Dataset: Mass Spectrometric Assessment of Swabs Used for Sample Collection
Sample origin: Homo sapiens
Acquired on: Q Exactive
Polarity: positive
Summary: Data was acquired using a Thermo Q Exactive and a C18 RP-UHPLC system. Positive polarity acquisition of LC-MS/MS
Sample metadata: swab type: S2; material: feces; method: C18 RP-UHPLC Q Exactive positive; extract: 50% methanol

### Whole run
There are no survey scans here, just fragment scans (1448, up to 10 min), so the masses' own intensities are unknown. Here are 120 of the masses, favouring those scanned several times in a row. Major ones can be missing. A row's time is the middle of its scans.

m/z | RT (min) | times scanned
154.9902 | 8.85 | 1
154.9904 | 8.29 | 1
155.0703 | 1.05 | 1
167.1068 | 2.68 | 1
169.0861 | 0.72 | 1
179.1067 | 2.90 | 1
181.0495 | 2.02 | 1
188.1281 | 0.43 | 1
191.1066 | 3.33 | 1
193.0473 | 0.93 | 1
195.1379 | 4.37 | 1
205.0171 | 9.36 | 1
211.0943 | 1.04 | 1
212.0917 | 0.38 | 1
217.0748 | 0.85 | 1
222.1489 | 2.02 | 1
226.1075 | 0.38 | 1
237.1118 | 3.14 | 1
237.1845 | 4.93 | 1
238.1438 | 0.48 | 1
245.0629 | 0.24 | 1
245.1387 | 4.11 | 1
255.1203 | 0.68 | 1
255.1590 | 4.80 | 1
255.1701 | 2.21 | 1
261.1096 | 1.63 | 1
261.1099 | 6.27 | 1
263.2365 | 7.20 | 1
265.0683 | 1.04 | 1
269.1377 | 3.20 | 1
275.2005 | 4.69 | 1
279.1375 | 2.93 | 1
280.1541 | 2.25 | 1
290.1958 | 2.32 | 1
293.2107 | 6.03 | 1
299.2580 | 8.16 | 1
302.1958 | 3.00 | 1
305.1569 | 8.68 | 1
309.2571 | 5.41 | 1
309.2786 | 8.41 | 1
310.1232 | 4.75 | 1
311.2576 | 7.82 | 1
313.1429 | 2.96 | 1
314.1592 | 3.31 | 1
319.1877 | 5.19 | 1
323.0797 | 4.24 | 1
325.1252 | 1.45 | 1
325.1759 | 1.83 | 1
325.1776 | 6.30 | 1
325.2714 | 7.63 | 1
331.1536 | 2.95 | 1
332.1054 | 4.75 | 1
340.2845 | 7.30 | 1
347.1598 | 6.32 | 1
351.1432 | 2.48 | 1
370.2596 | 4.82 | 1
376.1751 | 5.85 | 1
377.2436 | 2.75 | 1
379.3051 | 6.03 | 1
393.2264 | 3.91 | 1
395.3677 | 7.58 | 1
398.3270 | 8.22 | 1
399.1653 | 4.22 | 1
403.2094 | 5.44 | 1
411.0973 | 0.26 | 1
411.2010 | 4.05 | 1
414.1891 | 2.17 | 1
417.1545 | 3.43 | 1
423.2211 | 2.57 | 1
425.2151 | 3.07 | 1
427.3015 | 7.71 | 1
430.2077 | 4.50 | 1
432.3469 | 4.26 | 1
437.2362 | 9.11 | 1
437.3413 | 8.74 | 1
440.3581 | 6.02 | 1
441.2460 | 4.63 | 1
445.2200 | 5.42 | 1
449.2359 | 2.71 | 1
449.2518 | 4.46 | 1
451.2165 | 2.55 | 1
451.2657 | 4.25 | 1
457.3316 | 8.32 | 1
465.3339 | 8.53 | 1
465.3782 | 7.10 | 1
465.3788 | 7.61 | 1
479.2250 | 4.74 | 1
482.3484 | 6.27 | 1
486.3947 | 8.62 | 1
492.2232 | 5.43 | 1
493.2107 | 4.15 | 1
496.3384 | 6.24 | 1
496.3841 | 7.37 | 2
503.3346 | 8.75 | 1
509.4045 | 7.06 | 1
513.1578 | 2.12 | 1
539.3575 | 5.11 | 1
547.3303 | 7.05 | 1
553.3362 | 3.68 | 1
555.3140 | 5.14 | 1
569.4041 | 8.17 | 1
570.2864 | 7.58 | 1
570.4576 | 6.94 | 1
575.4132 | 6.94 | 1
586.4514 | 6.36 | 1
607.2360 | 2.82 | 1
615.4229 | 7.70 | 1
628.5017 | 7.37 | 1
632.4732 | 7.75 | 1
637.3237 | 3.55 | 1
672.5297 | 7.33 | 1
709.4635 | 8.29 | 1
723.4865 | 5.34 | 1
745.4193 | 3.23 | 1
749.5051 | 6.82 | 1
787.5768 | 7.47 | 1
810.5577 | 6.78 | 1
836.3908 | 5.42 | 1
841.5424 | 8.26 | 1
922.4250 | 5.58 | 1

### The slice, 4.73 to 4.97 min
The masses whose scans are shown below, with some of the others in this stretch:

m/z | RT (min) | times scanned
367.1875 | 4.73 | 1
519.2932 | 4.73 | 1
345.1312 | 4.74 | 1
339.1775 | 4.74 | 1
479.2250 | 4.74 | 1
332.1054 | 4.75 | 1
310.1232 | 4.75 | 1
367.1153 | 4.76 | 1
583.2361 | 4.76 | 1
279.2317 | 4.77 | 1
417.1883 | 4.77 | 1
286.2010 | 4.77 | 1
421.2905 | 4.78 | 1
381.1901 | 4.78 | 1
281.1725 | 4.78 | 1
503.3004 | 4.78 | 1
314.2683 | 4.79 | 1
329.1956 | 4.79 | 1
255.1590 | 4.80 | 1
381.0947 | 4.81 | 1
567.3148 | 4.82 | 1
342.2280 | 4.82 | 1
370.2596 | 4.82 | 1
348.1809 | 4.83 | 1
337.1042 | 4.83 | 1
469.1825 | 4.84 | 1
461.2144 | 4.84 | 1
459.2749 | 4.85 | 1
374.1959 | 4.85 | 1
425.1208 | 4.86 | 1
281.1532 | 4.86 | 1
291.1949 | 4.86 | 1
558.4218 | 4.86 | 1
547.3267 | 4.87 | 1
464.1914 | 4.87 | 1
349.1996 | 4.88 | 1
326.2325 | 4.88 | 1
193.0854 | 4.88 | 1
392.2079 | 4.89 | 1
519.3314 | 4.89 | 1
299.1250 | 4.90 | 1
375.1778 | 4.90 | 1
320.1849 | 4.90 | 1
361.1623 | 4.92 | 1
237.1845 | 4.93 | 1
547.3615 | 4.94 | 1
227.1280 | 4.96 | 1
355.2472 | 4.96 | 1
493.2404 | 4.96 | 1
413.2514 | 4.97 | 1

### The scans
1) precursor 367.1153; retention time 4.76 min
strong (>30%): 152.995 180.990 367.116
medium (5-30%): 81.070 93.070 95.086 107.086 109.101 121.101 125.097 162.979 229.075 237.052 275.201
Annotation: Tentative composition C19H20NaO6+. Another ion of the same compound would help confirm this. (p = 0.63).
Annotated peaks:
m/z 81.070 C6H9+
m/z 93.070 C7H9+
m/z 95.086 C7H11+
m/z 107.086 C8H11+
m/z 109.101 C8H13+
m/z 121.101 C9H13+
m/z 125.097 C8H13O+
m/z 237.052 C13H10NaO3+ (C6H10O3 lost)
m/z 367.116 C19H20NaO6+ (precursor)

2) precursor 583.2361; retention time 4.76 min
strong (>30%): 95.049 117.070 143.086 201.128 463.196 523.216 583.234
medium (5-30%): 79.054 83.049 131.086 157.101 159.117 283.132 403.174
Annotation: Tentative composition C26H40NaO13+. (p = 0.74).
Annotated peaks:
m/z 79.054 C6H7+
m/z 83.049 C5H7O+
m/z 95.049 C6H7O+
m/z 117.070 C9H9+
m/z 131.086 C10H11+
m/z 143.086 C11H11+
m/z 157.101 C12H13+
m/z 159.117 C12H15+
m/z 201.128 C14H17O+
m/z 403.174 C20H28NaO7+ (C6H12O6 lost)
m/z 523.216 C24H36NaO11+ (C2H4O2 lost)
m/z 583.234 C26H40NaO13+ (precursor)

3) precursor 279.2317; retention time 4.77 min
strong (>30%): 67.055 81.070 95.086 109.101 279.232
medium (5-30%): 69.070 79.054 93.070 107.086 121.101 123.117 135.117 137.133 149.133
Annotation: Ion formula C18H31O2+; adduct and structure open. (p = 1.00).
Annotated peaks:
m/z 67.055 C5H7+
m/z 69.070 C5H9+
m/z 79.054 C6H7+
m/z 81.070 C6H9+ (C12H22O2 lost)
m/z 93.070 C7H9+ (C11H22O2 lost)
m/z 95.086 C7H11+ (C11H20O2 lost)
m/z 107.086 C8H11+ (C10H20O2 lost)
m/z 109.101 C8H13+ (C10H18O2 lost)
m/z 121.101 C9H13+ (C9H18O2 lost)
m/z 123.117 C9H15+ (C9H16O2 lost)
m/z 135.117 C10H15+ (C8H16O2 lost)
m/z 137.133 C10H17+ (C8H14O2 lost)
m/z 149.133 C11H17+ (C7H14O2 lost)
m/z 279.232 C18H31O2+ (precursor)

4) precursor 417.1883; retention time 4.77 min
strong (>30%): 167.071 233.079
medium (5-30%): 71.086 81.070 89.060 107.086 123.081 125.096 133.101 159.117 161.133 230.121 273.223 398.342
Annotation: By mass alone: 167.071 C9H11O3+, 161.133 C12H17+, 159.117 C12H15+, 133.101 C10H13+, 125.096 C8H13O+, 123.081 C8H11O+, 107.086 C8H11+, 89.060 C4H9O2+, 81.070 C6H9+, 71.086 C5H11+. Formula candidates: C21H30NaO7+ 0.18. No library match.

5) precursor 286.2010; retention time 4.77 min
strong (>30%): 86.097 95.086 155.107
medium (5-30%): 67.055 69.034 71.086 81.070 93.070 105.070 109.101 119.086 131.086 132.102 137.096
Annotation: Ion formula C15H28NO4+; adduct and structure open. (p = 1.00). Likely class: Carboxylic acids and derivatives.
Annotated peaks:
m/z 67.055 C5H7+
m/z 69.034 C4H5O+
m/z 71.086 C5H11+
m/z 81.070 C6H9+
m/z 86.097 C5H12N+
m/z 93.070 C7H9+ (C8H19NO4 lost)
m/z 95.086 C7H11+ (C8H17NO4 lost)
m/z 105.070 C8H9+
m/z 109.101 C8H13+ (C7H15NO4 lost)
m/z 119.086 C9H11+
m/z 131.086 C10H11+
m/z 132.102 C6H14NO2+ (C9H14O2 lost)
m/z 137.096 C9H13O+ (C6H15NO3 lost)
m/z 155.107 C9H15O2+ (C6H13NO2 lost)

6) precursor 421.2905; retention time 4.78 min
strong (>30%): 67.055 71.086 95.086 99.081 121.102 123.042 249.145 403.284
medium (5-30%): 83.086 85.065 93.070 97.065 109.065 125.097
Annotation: By mass alone: 125.097 C8H13O+, 121.102 C9H13+, 109.065 C7H9O+, 99.081 C6H11O+, 97.065 C6H9O+, 95.086 C7H11+, 93.070 C7H9+, 85.065 C5H9O+, 83.086 C6H11+, 71.086 C5H11+, 67.055 C5H7+. No formula scored well. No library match.

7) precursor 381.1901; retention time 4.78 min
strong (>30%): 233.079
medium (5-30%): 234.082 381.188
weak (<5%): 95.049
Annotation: Tentative composition C20H29O7+. A better scan would help confirm this.

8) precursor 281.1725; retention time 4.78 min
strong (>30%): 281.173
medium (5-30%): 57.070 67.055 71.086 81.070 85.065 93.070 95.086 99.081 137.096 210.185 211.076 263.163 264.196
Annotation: Tentative composition C14H26NaO4+. A better scan would help confirm this. (p = 0.87).
Candidates for C14H26O4 [M+Na]+, with the chance of each:
Tetradecanedioic acid, O=C(O)CCCCCCCCCCCCC(=O)O (14%)
something else (86%)
Annotated peaks:
m/z 57.070 C4H9+
m/z 67.055 C5H7+
m/z 71.086 C5H11+
m/z 81.070 C6H9+
m/z 85.065 C5H9O+ (C9H17NaO3 lost)
m/z 93.070 C7H9+
m/z 95.086 C7H11+ (C7H15NaO4 lost)
m/z 99.081 C6H11O+ (C8H15NaO3 lost)
m/z 137.096 C9H13O+
m/z 281.173 C14H26NaO4+ (precursor)

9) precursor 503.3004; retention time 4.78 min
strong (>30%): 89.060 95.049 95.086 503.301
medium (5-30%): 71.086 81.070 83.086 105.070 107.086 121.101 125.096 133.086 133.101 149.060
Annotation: Tentative composition C29H43O7+. (p = 0.68).
Annotated peaks:
m/z 71.086 C5H11+
m/z 81.070 C6H9+
m/z 83.086 C6H11+
m/z 95.049 C6H7O+
m/z 95.086 C7H11+
m/z 105.070 C8H9+
m/z 107.086 C8H11+
m/z 121.101 C9H13+
m/z 125.096 C8H13O+
m/z 133.101 C10H13+
m/z 149.060 C9H9O2+
m/z 503.301 C29H43O7+ (precursor)

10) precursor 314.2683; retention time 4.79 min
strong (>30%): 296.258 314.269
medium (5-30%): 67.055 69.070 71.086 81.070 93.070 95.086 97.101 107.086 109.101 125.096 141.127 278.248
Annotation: Ion formula C18H36NO3+; adduct and structure open. (p = 1.00).
Annotated peaks:
m/z 67.055 C5H7+
m/z 69.070 C5H9+
m/z 71.086 C5H11+
m/z 81.070 C6H9+
m/z 93.070 C7H9+
m/z 95.086 C7H11+
m/z 97.101 C7H13+
m/z 107.086 C8H11+
m/z 109.101 C8H13+
m/z 125.096 C8H13O+ (C10H23NO2 lost)
m/z 141.127 C9H17O+ (C9H19NO2 lost)
m/z 278.248 C18H32NO+ (2 H2O lost)
m/z 296.258 C18H34NO2+ (H2O lost)
m/z 314.269 C18H36NO3+ (precursor)

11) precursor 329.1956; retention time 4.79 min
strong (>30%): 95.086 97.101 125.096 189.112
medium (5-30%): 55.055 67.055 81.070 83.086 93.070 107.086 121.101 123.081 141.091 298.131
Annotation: Ion C17H29O6+, likely [M+H]+ of C17H28O6; structure open. (p = 0.79).
Annotated peaks:
m/z 55.055 C4H7+
m/z 67.055 C5H7+
m/z 81.070 C6H9+
m/z 83.086 C6H11+
m/z 93.070 C7H9+
m/z 95.086 C7H11+
m/z 97.101 C7H13+
m/z 107.086 C8H11+
m/z 121.101 C9H13+
m/z 123.081 C8H11O+
m/z 125.096 C8H13O+
m/z 141.091 C8H13O2+ (C9H16O4 lost)
m/z 189.112 C9H17O4+ (C8H12O2 lost)

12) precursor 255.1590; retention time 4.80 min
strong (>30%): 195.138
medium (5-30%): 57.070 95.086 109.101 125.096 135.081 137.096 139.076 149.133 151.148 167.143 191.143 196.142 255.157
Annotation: Ion formula C14H23O4+; adduct and structure open. (p = 0.99).
Annotated peaks:
m/z 57.070 C4H9+ (C10H14O4 lost)
m/z 95.086 C7H11+ (C7H12O4 lost)
m/z 109.101 C8H13+ (C6H10O4 lost)
m/z 125.096 C8H13O+ (C6H10O3 lost)
m/z 135.081 C9H11O+ (C5H12O3 lost)
m/z 137.096 C9H13O+ (C5H10O3 lost)
m/z 139.076 C8H11O2+ (C6H12O2 lost)
m/z 149.133 C11H17+ (C3H6O4 lost)
m/z 151.148 C11H19+ (C3H4O4 lost)
m/z 167.143 C11H19O+ (C3H4O3 lost)
m/z 191.143 C13H19O+ (CH2O2 + H2O lost)
m/z 195.138 C12H19O2+ (C2H4O2 lost)
m/z 255.157 C14H23O4+ (precursor)

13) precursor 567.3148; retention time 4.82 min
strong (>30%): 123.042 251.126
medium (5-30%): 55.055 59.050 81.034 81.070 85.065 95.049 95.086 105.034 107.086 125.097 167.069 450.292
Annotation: By mass alone: 125.097 C8H13O+, 107.086 C8H11+, 95.086 C7H11+, 95.049 C6H7O+, 85.065 C5H9O+, 81.070 C6H9+, 81.034 C5H5O+, 59.050 C3H7O+, 55.055 C4H7+. No formula scored well. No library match.

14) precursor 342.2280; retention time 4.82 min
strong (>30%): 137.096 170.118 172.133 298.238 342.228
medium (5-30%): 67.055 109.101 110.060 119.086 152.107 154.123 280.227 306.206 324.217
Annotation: Ion formula C18H32NO5+; adduct and structure open. (p = 0.99).
Annotated peaks:
m/z 67.055 C5H7+
m/z 109.101 C8H13+
m/z 110.060 C6H8NO+
m/z 119.086 C9H11+
m/z 137.096 C9H13O+
m/z 152.107 C9H14NO+ (C9H18O4 lost)
m/z 154.123 C9H16NO+ (C9H16O4 lost)
m/z 170.118 C9H16NO2+ (C9H16O3 lost)
m/z 172.133 C9H18NO2+ (C9H14O3 lost)
m/z 280.227 C17H30NO2+ (CH2O3 lost)
m/z 298.238 C17H32NO3+ (CO2 lost)
m/z 306.206 C18H28NO3+ (2 H2O lost)
m/z 324.217 C18H30NO4+ (H2O lost)
m/z 342.228 C18H32NO5+ (precursor)

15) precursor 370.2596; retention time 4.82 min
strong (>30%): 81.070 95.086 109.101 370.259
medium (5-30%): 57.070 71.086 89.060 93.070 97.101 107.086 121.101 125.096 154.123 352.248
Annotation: Tentative composition C20H36NO5+. (p = 0.57).
Annotated peaks:
m/z 57.070 C4H9+
m/z 71.086 C5H11+
m/z 81.070 C6H9+
m/z 93.070 C7H9+
m/z 95.086 C7H11+
m/z 97.101 C7H13+
m/z 107.086 C8H11+
m/z 109.101 C8H13+
m/z 121.101 C9H13+
m/z 125.096 C8H13O+
m/z 154.123 C9H16NO+
m/z 352.248 C20H34NO4+ (H2O lost)
m/z 370.259 C20H36NO5+ (precursor)

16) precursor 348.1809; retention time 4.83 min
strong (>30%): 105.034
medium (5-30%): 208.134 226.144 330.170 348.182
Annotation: Ion formula C19H26NO5+; adduct and structure open. (p = 1.00). Likely class: Benzene and substituted derivatives.
Annotated peaks:
m/z 105.034 C7H5O+
m/z 208.134 C12H18NO2+ (C7H8O3 lost)
m/z 226.144 C12H20NO3+ (C7H6O2 lost)
m/z 330.170 C19H24NO4+ (H2O lost)
m/z 348.182 C19H26NO5+ (precursor)

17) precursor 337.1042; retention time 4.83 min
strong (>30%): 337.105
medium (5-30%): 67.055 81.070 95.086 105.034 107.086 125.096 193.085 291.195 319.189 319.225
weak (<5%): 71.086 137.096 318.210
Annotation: Tentative composition C18H18NaO5+. A better scan would help confirm this. (p = 0.84).
Annotated peaks:
m/z 67.055 C5H7+
m/z 71.086 C5H11+
m/z 81.070 C6H9+
m/z 95.086 C7H11+
m/z 105.034 C7H5O+
m/z 107.086 C8H11+
m/z 125.096 C8H13O+
m/z 137.096 C9H13O+
m/z 337.105 C18H18NaO5+ (precursor)

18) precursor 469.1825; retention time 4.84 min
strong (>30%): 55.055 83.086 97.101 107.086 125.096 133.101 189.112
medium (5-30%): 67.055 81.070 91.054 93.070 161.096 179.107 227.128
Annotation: Tentative composition C24H30NaO8+. A better scan would help confirm this. (p = 0.82).
Annotated peaks:
m/z 55.055 C4H7+
m/z 67.055 C5H7+
m/z 81.070 C6H9+
m/z 83.086 C6H11+
m/z 91.054 C7H7+
m/z 93.070 C7H9+
m/z 97.101 C7H13+
m/z 107.086 C8H11+
m/z 125.096 C8H13O+
m/z 133.101 C10H13+
m/z 161.096 C11H13O+
m/z 179.107 C11H15O2+
m/z 189.112 C9H17O4+
m/z 227.128 C12H19O4+

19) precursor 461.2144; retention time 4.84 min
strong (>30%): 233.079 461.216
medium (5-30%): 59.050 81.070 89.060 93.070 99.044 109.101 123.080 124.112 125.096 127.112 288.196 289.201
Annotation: By mass alone: 127.112 C8H15O+, 125.096 C8H13O+, 124.112 C8H14N+, 109.101 C8H13+, 99.044 C5H7O2+, 93.070 C7H9+, 89.060 C4H9O2+, 81.070 C6H9+, 59.050 C3H7O+. Possible markers: 89.060 (polyethylene glycol unit). No formula scored well. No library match.

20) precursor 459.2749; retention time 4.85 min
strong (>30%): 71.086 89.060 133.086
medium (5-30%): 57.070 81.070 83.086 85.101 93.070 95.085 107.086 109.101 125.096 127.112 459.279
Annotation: Formula candidates: C27H39O6+ 0.51. If C27H39O6+: assigned product ions: 127.112 C8H15O+, 125.096 C8H13O+, 109.101 C8H13+, 107.086 C8H11+, 95.085 C7H11+, 93.070 C7H9+, 85.101 C6H13+, 83.086 C6H11+, 81.070 C6H9+, 71.086 C5H11+, 57.070 C4H9+. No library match.

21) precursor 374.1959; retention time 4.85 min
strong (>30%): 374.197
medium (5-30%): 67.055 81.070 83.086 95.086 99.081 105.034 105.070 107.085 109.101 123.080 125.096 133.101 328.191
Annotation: Ion formula C21H28NO5+; adduct and structure open. (p = 0.96).
Candidates for C21H27NO5 [M+H]+, with the chance of each:
CC=CCC(C)CC(C)C(=O)C1=C(O)C(C(O)c2ccc(O)cc2)N=C1O (16%)
something else (84%)
Annotated peaks:
m/z 67.055 C5H7+
m/z 81.070 C6H9+
m/z 83.086 C6H11+
m/z 95.086 C7H11+
m/z 99.081 C6H11O+
m/z 105.034 C7H5O+
m/z 105.070 C8H9+
m/z 107.085 C8H11+
m/z 109.101 C8H13+
m/z 123.080 C8H11O+
m/z 125.096 C8H13O+
m/z 133.101 C10H13+
m/z 328.191 C20H26NO3+ (CH2O2 lost)
m/z 374.197 C21H28NO5+ (precursor)

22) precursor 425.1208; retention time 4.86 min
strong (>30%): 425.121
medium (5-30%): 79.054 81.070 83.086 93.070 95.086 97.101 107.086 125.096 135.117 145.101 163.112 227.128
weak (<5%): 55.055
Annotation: Formula candidates: C16H26O11P+ 0.68; C21H22NaO8+ 0.22. If C16H26O11P+: fragment formulas: 227.128 C12H19O4+, 163.112 C11H15O+, 145.101 C11H13+, 135.117 C10H15+, 125.096 C8H13O+, 107.086 C8H11+, 97.101 C7H13+, 95.086 C7H11+, 93.070 C7H9+, 83.086 C6H11+, 81.070 C6H9+, 79.054 C6H7+, 55.055 C4H7+. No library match. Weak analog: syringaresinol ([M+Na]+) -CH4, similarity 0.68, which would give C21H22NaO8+.

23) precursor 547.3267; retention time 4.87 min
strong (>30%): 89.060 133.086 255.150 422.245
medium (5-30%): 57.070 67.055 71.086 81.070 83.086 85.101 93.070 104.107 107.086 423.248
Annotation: Ion C32H43N4O4+, likely [M+H]+ of C32H42N4O4; structure open. A better scan would help confirm this. (p = 0.74).
Annotated peaks:
m/z 57.070 C4H9+
m/z 67.055 C5H7+
m/z 71.086 C5H11+
m/z 81.070 C6H9+
m/z 83.086 C6H11+
m/z 85.101 C6H13+
m/z 93.070 C7H9+
m/z 104.107 C5H14NO+
m/z 107.086 C8H11+
m/z 255.150 C16H19N2O+
m/z 422.245 C25H32N3O3+ (C7H11NO lost)

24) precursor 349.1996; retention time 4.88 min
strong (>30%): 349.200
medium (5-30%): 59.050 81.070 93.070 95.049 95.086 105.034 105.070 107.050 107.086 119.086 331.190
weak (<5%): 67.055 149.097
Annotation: Tentative composition C18H30NaO5+. Another ion of the same compound would help confirm this. (p = 0.58).
Annotated peaks:
m/z 59.050 C3H7O+
m/z 67.055 C5H7+
m/z 81.070 C6H9+
m/z 93.070 C7H9+
m/z 95.049 C6H7O+
m/z 95.086 C7H11+
m/z 105.034 C7H5O+
m/z 105.070 C8H9+
m/z 107.050 C7H7O+
m/z 107.086 C8H11+
m/z 119.086 C9H11+
m/z 149.097 C10H13O+
m/z 331.190 C18H28NaO4+ (H2O lost)
m/z 349.200 C18H30NaO5+ (precursor)

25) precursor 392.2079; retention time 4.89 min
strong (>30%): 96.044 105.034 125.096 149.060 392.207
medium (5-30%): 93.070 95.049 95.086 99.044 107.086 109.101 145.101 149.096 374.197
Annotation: Tentative composition C21H30NO6+. Another ion of the same compound would help confirm this. (p = 0.64).
Annotated peaks:
m/z 93.070 C7H9+
m/z 95.049 C6H7O+
m/z 95.086 C7H11+
m/z 96.044 C5H6NO+
m/z 99.044 C5H7O2+
m/z 105.034 C7H5O+
m/z 107.086 C8H11+
m/z 109.101 C8H13+
m/z 125.096 C8H13O+
m/z 145.101 C11H13+
m/z 149.060 C9H9O2+
m/z 149.096 C10H13O+
m/z 374.197 C21H28NO5+ (H2O lost)
m/z 392.207 C21H30NO6+ (precursor)

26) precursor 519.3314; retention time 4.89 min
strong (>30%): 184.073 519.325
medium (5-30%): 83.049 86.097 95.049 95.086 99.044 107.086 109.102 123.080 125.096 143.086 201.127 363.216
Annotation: By mass alone: 143.086 C11H11+, 125.096 C8H13O+, 109.102 C8H13+, 107.086 C8H11+, 99.044 C5H7O2+, 95.086 C7H11+, 95.049 C6H7O+, 86.097 C5H12N+, 83.049 C5H7O+. No formula scored well. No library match.

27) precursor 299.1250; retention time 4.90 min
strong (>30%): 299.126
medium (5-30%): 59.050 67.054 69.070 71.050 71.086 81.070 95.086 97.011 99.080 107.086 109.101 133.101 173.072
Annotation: Tentative composition C16H20NaO4+. (p = 0.57).
Annotated peaks:
m/z 59.050 C3H7O+
m/z 67.054 C5H7+
m/z 69.070 C5H9+
m/z 71.050 C4H7O+
m/z 71.086 C5H11+
m/z 81.070 C6H9+
m/z 95.086 C7H11+
m/z 99.080 C6H11O+
m/z 107.086 C8H11+ (C8H9NaO4 lost)
m/z 109.101 C8H13+ (C8H7NaO4 lost)
m/z 133.101 C10H13+ (C6H7NaO4 lost)
m/z 299.126 C16H20NaO4+ (precursor)

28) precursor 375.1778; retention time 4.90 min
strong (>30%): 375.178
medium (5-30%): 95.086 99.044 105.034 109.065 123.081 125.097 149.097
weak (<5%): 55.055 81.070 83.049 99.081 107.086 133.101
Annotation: Ion C19H28NaO6+, likely [M+Na]+ of C19H28O6; structure open. (p = 0.75).
Annotated peaks:
m/z 55.055 C4H7+
m/z 81.070 C6H9+
m/z 83.049 C5H7O+
m/z 95.086 C7H11+
m/z 99.044 C5H7O2+
m/z 99.081 C6H11O+
m/z 105.034 C7H5O+
m/z 107.086 C8H11+
m/z 109.065 C7H9O+
m/z 123.081 C8H11O+
m/z 125.097 C8H13O+
m/z 133.101 C10H13+
m/z 149.097 C10H13O+
m/z 375.178 C19H28NaO6+ (precursor)

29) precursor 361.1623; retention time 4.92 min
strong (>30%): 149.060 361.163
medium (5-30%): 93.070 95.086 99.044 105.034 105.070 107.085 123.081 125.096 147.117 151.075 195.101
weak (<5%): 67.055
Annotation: Ion C18H26NaO6+, likely [M+Na]+ of C18H26O6; structure open. A better scan would help confirm this. (p = 0.75).
Annotated peaks:
m/z 67.055 C5H7+
m/z 93.070 C7H9+
m/z 95.086 C7H11+
m/z 99.044 C5H7O2+
m/z 105.034 C7H5O+
m/z 105.070 C8H9+
m/z 107.085 C8H11+
m/z 123.081 C8H11O+
m/z 125.096 C8H13O+
m/z 147.117 C11H15+
m/z 149.060 C9H9O2+
m/z 151.075 C9H11O2+
m/z 195.101 C11H15O3+ (C7H11NaO3 lost)
m/z 361.163 C18H26NaO6+ (precursor)

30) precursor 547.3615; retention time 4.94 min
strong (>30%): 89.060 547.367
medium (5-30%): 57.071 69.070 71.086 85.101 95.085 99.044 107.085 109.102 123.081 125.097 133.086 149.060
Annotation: Formula candidates: C32H51O7+ 0.71. If C32H51O7+: peaks explained: 149.060 C9H9O2+, 125.097 C8H13O+, 123.081 C8H11O+, 109.102 C8H13+, 107.085 C8H11+, 99.044 C5H7O2+, 95.085 C7H11+, 85.101 C6H13+, 71.086 C5H11+, 69.070 C5H9+, 57.071 C4H9+. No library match.

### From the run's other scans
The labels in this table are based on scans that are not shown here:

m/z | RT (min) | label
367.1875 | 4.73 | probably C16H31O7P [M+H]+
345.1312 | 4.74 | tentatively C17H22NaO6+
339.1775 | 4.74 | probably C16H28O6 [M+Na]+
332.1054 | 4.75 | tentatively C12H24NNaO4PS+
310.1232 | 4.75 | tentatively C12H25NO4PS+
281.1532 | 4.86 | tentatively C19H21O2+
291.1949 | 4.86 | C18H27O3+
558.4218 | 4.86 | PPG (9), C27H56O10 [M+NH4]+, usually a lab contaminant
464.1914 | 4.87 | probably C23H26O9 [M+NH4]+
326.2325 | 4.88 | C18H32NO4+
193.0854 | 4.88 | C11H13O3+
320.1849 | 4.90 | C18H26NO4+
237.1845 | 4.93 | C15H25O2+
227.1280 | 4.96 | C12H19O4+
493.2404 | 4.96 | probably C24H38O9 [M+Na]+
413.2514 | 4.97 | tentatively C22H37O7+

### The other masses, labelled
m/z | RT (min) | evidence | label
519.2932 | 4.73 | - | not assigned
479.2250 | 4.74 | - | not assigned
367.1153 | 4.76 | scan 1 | tentatively C19H20NaO6+
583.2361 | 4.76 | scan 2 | tentatively C26H40NaO13+
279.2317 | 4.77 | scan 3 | C18H31O2+
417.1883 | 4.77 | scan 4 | not assigned
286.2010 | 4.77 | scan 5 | C15H28NO4+
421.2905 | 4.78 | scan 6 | not assigned
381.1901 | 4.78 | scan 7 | tentatively C20H29O7+
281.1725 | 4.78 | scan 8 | tentatively C14H26NaO4+
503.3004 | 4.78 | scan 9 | tentatively C29H43O7+
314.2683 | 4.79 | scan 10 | C18H36NO3+
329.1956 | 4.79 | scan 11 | probably C17H28O6 [M+H]+
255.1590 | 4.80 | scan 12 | C14H23O4+
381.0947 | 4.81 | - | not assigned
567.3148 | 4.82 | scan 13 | not assigned
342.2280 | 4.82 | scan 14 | C18H32NO5+
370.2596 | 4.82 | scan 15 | tentatively C20H36NO5+
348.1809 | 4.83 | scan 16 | C19H26NO5+
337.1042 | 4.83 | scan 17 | tentatively C18H18NaO5+
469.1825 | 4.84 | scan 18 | tentatively C24H30NaO8+
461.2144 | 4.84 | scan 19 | not assigned
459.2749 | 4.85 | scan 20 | not assigned
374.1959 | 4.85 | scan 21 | C21H28NO5+
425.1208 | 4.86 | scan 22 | not assigned
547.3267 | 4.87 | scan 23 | probably C32H42N4O4 [M+H]+
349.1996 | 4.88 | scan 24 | tentatively C18H30NaO5+
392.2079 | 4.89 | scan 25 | tentatively C21H30NO6+
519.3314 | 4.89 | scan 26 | not assigned
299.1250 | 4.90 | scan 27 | tentatively C16H20NaO4+
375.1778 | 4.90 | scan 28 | probably C19H28O6 [M+Na]+
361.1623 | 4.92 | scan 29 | probably C18H26O6 [M+Na]+
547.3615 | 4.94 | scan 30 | not assigned
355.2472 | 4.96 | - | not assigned